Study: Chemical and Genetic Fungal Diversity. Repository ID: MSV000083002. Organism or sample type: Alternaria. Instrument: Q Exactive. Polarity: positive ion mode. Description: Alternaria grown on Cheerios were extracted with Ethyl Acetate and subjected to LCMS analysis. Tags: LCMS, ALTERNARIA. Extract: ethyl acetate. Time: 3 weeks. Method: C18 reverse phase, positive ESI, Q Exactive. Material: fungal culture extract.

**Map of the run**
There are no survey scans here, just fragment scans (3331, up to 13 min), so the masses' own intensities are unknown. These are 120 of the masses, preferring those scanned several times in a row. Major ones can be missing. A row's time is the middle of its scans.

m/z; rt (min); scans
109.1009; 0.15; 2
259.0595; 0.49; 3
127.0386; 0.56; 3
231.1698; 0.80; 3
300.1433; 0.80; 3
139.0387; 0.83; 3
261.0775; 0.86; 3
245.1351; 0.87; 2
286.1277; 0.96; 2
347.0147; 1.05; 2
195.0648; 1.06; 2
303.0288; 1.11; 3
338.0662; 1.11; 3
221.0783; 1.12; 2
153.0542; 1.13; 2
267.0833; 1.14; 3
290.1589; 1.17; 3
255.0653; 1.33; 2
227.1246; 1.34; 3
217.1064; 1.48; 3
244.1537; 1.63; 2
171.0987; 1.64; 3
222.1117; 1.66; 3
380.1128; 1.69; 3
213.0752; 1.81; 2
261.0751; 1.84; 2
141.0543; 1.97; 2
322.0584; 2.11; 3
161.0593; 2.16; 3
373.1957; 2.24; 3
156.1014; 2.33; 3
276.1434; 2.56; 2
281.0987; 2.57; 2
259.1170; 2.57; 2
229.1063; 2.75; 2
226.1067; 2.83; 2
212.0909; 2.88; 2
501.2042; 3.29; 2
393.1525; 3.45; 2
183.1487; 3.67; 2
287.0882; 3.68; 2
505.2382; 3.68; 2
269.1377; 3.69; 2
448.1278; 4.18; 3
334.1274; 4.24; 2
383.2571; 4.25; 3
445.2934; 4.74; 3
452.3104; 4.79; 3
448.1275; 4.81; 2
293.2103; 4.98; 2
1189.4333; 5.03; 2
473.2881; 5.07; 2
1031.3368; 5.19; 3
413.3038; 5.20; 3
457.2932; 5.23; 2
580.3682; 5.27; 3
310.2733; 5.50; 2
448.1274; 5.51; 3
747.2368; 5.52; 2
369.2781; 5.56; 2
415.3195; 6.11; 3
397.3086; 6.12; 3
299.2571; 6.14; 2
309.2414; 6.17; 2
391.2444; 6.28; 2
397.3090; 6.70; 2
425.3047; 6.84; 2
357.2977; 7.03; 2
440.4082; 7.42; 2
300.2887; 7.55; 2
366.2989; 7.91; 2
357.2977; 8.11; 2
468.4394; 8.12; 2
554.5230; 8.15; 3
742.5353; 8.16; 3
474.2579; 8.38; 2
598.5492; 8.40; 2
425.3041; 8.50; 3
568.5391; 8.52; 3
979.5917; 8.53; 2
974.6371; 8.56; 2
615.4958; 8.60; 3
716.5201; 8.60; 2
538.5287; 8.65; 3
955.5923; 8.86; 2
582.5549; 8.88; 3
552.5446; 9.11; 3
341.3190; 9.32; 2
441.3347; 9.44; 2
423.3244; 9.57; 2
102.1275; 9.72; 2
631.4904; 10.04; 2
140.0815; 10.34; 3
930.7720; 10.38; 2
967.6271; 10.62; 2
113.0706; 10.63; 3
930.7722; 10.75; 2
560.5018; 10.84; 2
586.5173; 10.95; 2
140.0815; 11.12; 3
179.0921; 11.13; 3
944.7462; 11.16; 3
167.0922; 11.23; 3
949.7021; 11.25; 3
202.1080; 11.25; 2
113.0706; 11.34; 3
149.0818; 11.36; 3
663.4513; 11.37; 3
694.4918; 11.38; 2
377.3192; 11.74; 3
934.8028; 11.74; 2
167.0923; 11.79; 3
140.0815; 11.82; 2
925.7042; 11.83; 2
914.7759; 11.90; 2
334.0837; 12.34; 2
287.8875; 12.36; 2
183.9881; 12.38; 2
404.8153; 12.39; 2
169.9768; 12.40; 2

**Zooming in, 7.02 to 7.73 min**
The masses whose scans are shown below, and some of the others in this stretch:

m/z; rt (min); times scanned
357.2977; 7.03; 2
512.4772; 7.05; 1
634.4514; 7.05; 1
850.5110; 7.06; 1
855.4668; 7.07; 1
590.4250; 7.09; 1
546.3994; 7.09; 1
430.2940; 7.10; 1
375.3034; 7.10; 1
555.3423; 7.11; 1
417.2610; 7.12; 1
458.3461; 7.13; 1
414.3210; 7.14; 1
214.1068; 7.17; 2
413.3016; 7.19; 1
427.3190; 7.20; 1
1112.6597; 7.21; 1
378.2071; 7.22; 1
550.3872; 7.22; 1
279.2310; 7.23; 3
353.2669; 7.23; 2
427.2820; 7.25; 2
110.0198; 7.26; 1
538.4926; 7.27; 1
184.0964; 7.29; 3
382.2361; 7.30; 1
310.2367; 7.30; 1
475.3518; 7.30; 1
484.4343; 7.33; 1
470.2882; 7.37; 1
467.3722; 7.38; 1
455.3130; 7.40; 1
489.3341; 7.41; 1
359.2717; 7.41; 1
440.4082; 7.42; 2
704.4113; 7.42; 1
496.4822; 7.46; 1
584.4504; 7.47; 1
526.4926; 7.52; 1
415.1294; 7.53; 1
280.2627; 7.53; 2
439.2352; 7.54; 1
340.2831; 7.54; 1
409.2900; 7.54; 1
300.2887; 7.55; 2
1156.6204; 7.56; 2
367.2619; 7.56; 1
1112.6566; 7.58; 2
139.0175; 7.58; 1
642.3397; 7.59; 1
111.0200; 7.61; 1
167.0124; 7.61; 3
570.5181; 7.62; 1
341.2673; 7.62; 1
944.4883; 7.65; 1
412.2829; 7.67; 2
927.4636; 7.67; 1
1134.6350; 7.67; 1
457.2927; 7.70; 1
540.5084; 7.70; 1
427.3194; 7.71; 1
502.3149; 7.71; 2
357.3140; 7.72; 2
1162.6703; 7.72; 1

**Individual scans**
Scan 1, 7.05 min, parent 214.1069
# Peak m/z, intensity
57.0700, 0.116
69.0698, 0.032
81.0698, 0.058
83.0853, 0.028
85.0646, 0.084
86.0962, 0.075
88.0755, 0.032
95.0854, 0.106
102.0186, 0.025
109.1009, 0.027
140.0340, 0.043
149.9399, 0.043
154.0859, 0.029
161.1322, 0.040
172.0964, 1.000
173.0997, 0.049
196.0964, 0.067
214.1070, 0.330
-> The ion is C10H16NO4+. Confidence 1.00.

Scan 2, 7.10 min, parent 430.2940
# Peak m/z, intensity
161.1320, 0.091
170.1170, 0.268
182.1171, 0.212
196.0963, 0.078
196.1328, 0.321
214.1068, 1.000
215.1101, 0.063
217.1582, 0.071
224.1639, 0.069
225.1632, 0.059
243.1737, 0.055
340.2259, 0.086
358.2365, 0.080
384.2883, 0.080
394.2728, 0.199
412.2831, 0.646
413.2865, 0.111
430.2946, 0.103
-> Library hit: C1(C)CC(C)CC2C=CC(C3(C)OC3C)C(C(=O)c3c(O)c(C(C)CC)n(C)c3O)C12; C26H39NO4; [M+H]+.

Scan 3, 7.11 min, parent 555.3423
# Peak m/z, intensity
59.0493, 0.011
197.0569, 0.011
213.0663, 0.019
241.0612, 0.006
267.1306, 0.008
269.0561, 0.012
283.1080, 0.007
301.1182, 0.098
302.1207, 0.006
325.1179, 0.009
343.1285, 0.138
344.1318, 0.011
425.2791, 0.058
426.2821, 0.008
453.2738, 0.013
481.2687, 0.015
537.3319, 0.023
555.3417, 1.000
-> Likely formula C27H52N2O6S ([M+Na]+, ion C27H52N2NaO6S+). Confidence 0.98. Class: Fatty Acyls.
Structure candidates for C27H52N2O6S [M+Na]+, most likely first:
CCCCCCCCCCCCCC(O)CC(=O)SCCNC(=O)CCNC(=O)C(O)C(C)(C)CO (in silico) (0.09)
CC(C)CCCCCCCCCCC(O)CC(=O)SCCNC(=O)CCNC(=O)C(O)C(C)(C)CO (in silico) (0.03)
something else (0.88)

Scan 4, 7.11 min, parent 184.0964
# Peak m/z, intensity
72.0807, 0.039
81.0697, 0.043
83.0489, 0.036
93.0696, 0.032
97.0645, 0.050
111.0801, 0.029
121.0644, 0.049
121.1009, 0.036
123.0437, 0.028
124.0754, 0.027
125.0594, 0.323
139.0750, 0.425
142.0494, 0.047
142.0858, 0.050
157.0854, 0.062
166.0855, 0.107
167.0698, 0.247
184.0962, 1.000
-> Fragments: 167.0698 C9H11O3+, 139.0750 C8H11O2+, 125.0594 C7H9O2+. Likely formula C9H13NO3 ([M+H]+, ion C9H14NO3+). Confidence 0.91.
Structure candidates for C9H13NO3 [M+H]+, most likely first:
3-Aipta, CC(=O)C1=C(O)C(C(C)C)NC1=O (0.15)
something else (0.85)

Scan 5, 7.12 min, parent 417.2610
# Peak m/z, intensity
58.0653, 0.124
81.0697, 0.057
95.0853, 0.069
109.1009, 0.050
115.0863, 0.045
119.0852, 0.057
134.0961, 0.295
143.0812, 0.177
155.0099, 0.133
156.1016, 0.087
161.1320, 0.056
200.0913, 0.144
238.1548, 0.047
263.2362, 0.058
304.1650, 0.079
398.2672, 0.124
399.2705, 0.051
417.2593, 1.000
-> Low-mass fragments fit 156.1016 C8H14NO2+, 143.0812 C6H11N2O2+, 134.0961 C9H12N+, 95.0853 C7H11+, 58.0653 C3H8N+. Formula: undetermined. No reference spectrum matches.

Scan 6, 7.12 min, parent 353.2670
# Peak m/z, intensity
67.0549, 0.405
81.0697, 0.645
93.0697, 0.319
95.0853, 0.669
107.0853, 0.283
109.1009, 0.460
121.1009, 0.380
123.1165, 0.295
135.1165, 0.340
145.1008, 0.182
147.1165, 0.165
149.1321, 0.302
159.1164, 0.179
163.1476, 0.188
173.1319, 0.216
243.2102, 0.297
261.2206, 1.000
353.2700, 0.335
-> Fragments: 261.2206 C18H29O+, 109.1009 C8H13+, 95.0853 C7H11+, 81.0697 C6H9+. [M+H]+ of MG 18:3, C21H36O4. Confidence 0.93.

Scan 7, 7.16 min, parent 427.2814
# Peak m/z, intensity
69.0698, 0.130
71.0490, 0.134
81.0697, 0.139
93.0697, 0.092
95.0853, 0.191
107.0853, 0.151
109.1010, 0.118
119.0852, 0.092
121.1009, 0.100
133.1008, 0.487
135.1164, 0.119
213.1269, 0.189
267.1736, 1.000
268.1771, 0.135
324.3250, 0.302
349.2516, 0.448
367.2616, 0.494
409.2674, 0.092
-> The ion is C27H39O4+. Confidence 0.99.

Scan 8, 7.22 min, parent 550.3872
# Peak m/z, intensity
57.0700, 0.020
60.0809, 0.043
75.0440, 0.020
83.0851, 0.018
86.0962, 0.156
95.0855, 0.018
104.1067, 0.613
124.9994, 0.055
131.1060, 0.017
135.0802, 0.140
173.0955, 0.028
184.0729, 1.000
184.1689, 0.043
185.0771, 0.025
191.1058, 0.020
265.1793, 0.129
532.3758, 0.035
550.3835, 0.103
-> Assigned product ions: 184.0729 C5H15NO4P+, 104.1067 C5H14NO+, 86.0962 C5H12N+. The ion is C28H57NO7P+. Confidence 1.00. Class: Glycerophospholipids.

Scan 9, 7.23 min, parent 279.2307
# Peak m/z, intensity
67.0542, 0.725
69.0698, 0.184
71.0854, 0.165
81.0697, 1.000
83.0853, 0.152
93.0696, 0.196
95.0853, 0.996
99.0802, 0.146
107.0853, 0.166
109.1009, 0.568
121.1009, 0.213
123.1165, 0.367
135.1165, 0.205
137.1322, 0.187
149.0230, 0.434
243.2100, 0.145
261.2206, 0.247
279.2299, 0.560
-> C18H32O3, seen as [M+H-H2O]+: FA 18:2;O.

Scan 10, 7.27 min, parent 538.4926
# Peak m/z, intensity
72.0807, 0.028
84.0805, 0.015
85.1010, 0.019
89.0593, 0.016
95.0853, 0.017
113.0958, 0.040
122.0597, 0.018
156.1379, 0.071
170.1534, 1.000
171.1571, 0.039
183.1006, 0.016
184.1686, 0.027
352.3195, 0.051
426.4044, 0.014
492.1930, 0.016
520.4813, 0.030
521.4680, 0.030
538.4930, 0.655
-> Peaks explained: 352.3195 C22H42NO2+, 170.1534 C10H20NO+, 156.1379 C9H18NO+. Likely formula C32H63N3O3 ([M+H]+, ion C32H64N3O3+). Confidence 0.83.

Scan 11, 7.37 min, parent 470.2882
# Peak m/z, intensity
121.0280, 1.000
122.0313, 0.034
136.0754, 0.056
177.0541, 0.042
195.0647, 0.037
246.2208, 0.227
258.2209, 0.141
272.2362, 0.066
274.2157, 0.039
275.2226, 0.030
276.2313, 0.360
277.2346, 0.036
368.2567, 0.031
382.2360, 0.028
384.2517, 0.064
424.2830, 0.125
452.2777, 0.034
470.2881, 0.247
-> Ion formula probably C28H40NO5+. Confidence 0.78.

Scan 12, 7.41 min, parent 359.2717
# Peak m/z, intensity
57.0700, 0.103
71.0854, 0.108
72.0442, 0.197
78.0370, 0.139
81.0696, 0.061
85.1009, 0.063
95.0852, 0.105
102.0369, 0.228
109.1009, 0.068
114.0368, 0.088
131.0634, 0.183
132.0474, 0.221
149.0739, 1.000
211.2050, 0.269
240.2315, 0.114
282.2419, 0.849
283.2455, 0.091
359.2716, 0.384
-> Assigned product ions: 282.2419 C17H32NO2+, 149.0739 C5H13N2OS+. Likely formula C19H38N2O2S ([M+H]+, ion C19H39N2O2S+). Confidence 0.91.
Structure candidates for C19H38N2O2S [M+H]+, most likely first:
CCCCCCCCCCCCCC(=O)NCCC(=O)NCCS (in silico) (0.20)
something else (0.80)

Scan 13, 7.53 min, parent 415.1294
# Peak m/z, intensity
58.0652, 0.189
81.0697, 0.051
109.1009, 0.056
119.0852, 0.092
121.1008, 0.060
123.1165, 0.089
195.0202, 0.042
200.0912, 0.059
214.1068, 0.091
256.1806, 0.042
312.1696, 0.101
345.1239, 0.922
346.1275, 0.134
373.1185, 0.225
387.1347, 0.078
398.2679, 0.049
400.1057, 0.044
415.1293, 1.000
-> Precursor loses C2H2O to 373.1185. Fragment formulas: 373.1185 C21H22ClO4+, 345.1239 C20H22ClO3+, 123.1165 C9H15+, 119.0852 C9H11+. Tentatively CCC(C)C=C(C)C=CC1=CC2=C(Cl)C3=C(C(C)=O)C(=O)OC3(C)C(=O)C2=CO1 or a related isomer (C23H23ClO5, [M+H]+). Confidence 0.50.
Structure candidates for C23H23ClO5 [M+H]+, most likely first:
CCC(C)C=C(C)C=CC1=CC2=C(Cl)C3=C(C(C)=O)C(=O)OC3(C)C(=O)C2=CO1 (0.20)
Rubrorotiorin, CCC(C)C=C(C)C=CC1=CC2=C(Cl)C(=O)C3(C)OC(=O)C(C(C)=O)=C3C2=CO1 (0.19)
something else (0.61)

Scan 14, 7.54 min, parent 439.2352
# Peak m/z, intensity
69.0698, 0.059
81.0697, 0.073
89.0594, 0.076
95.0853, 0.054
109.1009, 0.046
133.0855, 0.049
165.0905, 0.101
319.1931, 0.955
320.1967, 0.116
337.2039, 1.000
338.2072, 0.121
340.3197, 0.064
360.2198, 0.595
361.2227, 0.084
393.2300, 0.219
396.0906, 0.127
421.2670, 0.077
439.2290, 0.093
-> Precursor loses CH2O2 to 393.2300. Low-mass fragments fit 95.0853 C7H11+, 89.0594 C4H9O2+, 81.0697 C6H9+, 69.0698 C5H9+. Formula: undetermined. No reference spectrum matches.

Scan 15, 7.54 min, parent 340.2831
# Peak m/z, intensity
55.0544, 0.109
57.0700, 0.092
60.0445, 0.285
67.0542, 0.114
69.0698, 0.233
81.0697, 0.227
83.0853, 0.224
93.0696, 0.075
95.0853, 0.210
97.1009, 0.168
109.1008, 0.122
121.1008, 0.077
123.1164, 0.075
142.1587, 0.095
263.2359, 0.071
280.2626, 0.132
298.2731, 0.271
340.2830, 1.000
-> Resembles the [M+H-H2O]+ spectrum of MG 18:1 (m/z 339.2894); the precursor differs by +N -CH. Ion formula C20H38NO3+. The formula is firmer than the structure.

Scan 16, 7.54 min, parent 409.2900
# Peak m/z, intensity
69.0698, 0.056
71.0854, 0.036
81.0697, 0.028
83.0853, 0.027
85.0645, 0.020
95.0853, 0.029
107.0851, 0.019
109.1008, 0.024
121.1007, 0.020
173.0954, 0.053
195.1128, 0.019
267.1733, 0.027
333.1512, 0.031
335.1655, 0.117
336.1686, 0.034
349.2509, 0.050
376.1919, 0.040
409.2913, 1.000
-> The ion is C22H42NaO5+. Another ion of the same compound would help confirm this. Confidence 0.93.

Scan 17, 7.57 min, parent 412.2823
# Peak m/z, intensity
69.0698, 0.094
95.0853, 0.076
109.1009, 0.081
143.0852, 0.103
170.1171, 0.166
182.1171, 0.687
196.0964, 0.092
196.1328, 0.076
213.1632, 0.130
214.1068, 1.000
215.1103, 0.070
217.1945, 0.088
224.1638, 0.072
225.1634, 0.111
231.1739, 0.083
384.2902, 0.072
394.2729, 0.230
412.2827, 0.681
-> Precursor loses H2O to 394.2729. The ion is C26H38NO3+. Confidence 0.99. Class: Prenol lipids.

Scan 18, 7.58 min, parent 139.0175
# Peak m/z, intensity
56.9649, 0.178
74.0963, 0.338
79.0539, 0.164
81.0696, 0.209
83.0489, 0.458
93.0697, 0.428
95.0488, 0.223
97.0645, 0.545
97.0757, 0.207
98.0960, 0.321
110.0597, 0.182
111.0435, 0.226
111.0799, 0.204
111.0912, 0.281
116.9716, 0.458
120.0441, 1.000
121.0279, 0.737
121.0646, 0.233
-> Formula: undetermined. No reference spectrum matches.

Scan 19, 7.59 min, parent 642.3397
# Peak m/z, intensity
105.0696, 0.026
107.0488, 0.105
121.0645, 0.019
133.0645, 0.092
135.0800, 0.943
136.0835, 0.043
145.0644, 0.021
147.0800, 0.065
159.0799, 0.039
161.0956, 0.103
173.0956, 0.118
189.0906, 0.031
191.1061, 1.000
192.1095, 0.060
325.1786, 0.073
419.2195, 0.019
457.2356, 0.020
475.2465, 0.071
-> Likely CC(C)(c1ccc(OCC(O)COc2ccc(C(C)(C)c3ccc(OCC4CO4)cc3)cc2)cc1)c1ccc(OCC2CO2)cc1 (C39H44O7, [M+NH4]+). Confidence 0.70. Class: Benzene and substituted derivatives.
Structure candidates for C39H44O7 [M+NH4]+, most likely first:
CC(C)(c1ccc(OCC(O)COc2ccc(C(C)(C)c3ccc(OCC4CO4)cc3)cc2)cc1)c1ccc(OCC2CO2)cc1 (0.70)
something else (0.30)

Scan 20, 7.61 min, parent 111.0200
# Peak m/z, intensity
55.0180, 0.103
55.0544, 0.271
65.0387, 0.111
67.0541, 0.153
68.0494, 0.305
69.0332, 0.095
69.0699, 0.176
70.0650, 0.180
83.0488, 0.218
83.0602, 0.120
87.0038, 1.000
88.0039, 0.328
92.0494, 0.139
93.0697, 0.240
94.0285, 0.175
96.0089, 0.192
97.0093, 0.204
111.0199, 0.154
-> Low-mass fragments fit 55.0180 C3H3O+. Formula: undetermined. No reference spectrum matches.

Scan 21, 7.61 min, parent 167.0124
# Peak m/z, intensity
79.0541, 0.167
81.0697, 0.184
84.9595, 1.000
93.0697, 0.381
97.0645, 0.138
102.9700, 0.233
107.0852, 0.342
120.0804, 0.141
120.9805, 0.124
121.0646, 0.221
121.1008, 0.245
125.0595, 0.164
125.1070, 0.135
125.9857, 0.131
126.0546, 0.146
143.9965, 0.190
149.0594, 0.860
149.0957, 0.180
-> Formula: undetermined. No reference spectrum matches.

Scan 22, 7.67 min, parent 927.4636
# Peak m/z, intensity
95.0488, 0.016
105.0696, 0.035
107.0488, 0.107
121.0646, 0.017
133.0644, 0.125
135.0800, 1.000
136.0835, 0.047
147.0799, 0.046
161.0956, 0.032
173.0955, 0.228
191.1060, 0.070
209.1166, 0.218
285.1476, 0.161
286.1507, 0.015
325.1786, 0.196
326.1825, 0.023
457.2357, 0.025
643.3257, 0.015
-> Assigned ions: 209.1166 C12H17O3+, 173.0955 C12H13O+, 135.0800 C9H11O+. Ion formula probably C57H67O11+. Confidence 0.55.

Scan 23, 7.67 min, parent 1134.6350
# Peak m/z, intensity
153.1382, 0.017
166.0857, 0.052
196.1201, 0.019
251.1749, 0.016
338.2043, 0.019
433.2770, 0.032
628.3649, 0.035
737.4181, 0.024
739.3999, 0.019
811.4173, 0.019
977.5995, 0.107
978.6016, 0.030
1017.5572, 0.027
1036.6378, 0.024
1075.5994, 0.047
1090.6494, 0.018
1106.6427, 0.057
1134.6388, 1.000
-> Precursor loses CO to 1106.6427. The ion is C56H89N9NaO14+. Confidence 0.92. Class: Peptidomimetics. Another ion of the same compound would help confirm this.

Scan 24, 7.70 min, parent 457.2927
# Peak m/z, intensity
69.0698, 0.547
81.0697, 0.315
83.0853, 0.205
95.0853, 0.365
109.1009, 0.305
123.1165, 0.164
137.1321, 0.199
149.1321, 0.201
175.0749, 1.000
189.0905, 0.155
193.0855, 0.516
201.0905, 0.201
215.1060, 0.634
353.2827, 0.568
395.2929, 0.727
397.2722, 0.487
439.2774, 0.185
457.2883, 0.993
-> Precursor loses C2H4O2 to 397.2722. Low-mass fragments fit 109.1009 C8H13+, 95.0853 C7H11+, 83.0853 C6H11+, 81.0697 C6H9+, 69.0698 C5H9+. Tentative formulas, best first: C28H41O5+ 0.77. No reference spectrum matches.

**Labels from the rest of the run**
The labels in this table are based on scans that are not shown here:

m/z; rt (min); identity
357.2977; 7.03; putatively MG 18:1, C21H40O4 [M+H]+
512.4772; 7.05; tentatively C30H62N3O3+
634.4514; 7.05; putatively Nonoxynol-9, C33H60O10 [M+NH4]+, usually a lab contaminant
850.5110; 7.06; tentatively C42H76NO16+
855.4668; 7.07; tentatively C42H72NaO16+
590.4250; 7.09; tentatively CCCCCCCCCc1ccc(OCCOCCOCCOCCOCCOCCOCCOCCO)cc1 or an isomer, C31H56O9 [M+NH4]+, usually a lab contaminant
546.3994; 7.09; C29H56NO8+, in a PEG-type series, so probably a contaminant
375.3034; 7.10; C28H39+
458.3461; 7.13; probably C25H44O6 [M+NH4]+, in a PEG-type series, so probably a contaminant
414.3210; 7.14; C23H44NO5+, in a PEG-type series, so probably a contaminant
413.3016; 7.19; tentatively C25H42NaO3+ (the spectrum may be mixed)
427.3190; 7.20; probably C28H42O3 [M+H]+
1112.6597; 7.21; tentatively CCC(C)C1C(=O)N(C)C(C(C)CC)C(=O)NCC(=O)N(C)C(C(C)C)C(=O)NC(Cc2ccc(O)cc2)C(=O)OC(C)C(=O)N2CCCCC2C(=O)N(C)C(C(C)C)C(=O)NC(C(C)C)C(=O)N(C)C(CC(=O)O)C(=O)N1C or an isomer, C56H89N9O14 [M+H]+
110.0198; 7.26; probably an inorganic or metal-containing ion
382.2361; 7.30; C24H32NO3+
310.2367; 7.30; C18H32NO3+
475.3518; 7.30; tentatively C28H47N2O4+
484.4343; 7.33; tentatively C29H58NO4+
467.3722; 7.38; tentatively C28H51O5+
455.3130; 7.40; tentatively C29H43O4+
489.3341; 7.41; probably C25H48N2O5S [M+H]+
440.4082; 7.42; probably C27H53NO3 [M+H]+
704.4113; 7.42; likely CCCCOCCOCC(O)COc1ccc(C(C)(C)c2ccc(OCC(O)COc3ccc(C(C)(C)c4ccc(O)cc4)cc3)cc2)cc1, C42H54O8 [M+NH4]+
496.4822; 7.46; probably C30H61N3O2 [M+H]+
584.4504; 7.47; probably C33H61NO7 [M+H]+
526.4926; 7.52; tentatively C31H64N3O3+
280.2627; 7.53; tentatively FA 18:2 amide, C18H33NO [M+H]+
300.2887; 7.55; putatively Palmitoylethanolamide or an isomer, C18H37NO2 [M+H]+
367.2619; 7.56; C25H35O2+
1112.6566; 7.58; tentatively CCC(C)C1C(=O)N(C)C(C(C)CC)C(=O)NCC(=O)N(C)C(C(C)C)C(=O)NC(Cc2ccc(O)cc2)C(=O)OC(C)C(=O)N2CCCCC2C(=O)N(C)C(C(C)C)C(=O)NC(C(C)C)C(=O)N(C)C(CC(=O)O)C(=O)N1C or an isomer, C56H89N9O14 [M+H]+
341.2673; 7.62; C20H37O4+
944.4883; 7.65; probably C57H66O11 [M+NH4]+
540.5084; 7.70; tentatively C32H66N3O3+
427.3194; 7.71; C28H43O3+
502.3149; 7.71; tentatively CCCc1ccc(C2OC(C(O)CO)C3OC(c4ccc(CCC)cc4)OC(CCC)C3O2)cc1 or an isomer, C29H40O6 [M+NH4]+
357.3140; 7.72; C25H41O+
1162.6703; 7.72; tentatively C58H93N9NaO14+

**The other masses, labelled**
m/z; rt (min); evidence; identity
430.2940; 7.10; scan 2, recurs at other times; putatively CCC(C)c1c(O)c(C(=O)C2C3C(C)CC(C)CC3C=CC2C2(C)OC2C)c(O)n1C, C26H39NO4 [M+H]+ (perhaps background, or a peak's tail)
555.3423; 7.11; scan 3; probably C27H52N2O6S [M+Na]+
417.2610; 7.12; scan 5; unlabelled
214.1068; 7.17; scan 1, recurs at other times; C10H16NO4+ (perhaps background, or a peak's tail)
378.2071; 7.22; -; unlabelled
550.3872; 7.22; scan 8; C28H57NO7P+
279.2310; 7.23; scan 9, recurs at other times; putatively FA 18:2;O, C18H32O3 [M+H-H2O]+ (perhaps background, or a peak's tail)
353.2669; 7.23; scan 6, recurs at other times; MG 18:3, C21H36O4 [M+H]+ (perhaps background, or a peak's tail)
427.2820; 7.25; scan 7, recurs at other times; C27H39O4+ (perhaps background, or a peak's tail)
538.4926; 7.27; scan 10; probably C32H63N3O3 [M+H]+
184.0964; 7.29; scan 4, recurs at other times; probably C9H13NO3 [M+H]+ (perhaps background, or a peak's tail)
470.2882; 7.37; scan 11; tentatively C28H40NO5+
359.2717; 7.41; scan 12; probably C19H38N2O2S [M+H]+
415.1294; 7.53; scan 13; tentatively CCC(C)C=C(C)C=CC1=CC2=C(Cl)C3=C(C(C)=O)C(=O)OC3(C)C(=O)C2=CO1 or an isomer, C23H23ClO5 [M+H]+
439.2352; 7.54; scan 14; unlabelled
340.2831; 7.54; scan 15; C20H38NO3+
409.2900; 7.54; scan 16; probably C22H42NaO5+
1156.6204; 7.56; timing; probably [M+2Na-H]+ of the molecule that gives 1112.6566 (C56H89N9O14)
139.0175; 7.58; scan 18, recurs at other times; unlabelled (perhaps background, or a peak's tail)
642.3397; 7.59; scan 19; likely CC(C)(c1ccc(OCC(O)COc2ccc(C(C)(C)c3ccc(OCC4CO4)cc3)cc2)cc1)c1ccc(OCC2CO2)cc1, C39H44O7 [M+NH4]+, usually a lab contaminant
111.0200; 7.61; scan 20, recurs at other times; unlabelled (perhaps background, or a peak's tail)
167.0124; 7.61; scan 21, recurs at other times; unlabelled (perhaps background, or a peak's tail)
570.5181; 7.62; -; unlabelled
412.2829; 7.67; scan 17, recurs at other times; C26H38NO3+ (perhaps background, or a peak's tail)
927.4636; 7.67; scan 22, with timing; probably [M+H]+ of the molecule that gives 944.4883 (C57H66O11)
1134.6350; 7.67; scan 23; probably C56H89N9NaO14+
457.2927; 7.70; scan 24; unlabelled

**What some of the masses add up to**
- At 7.58 min, 2 masses probably come from one molecule, tentatively CCC(C)C1C(=O)N(C)C(C(C)CC)C(=O)NCC(=O)N(C)C(C(C)C)C(=O)NC(Cc2ccc(O)cc2)C(=O)OC(C)C(=O)N2CCCCC2C(=O)N(C)C(C(C)C)C(=O)NC(C(C)C)C(=O)N(C)C(CC(=O)O)C(=O)N1C or an isomer (C56H89N9O14): 1112.6566 [M+H]+ and 1156.6204 [M+2Na-H]+.
- At 7.65 min, 2 masses probably come from one molecule, C57H66O11: 944.4883 [M+NH4]+ and 927.4636 [M+H]+.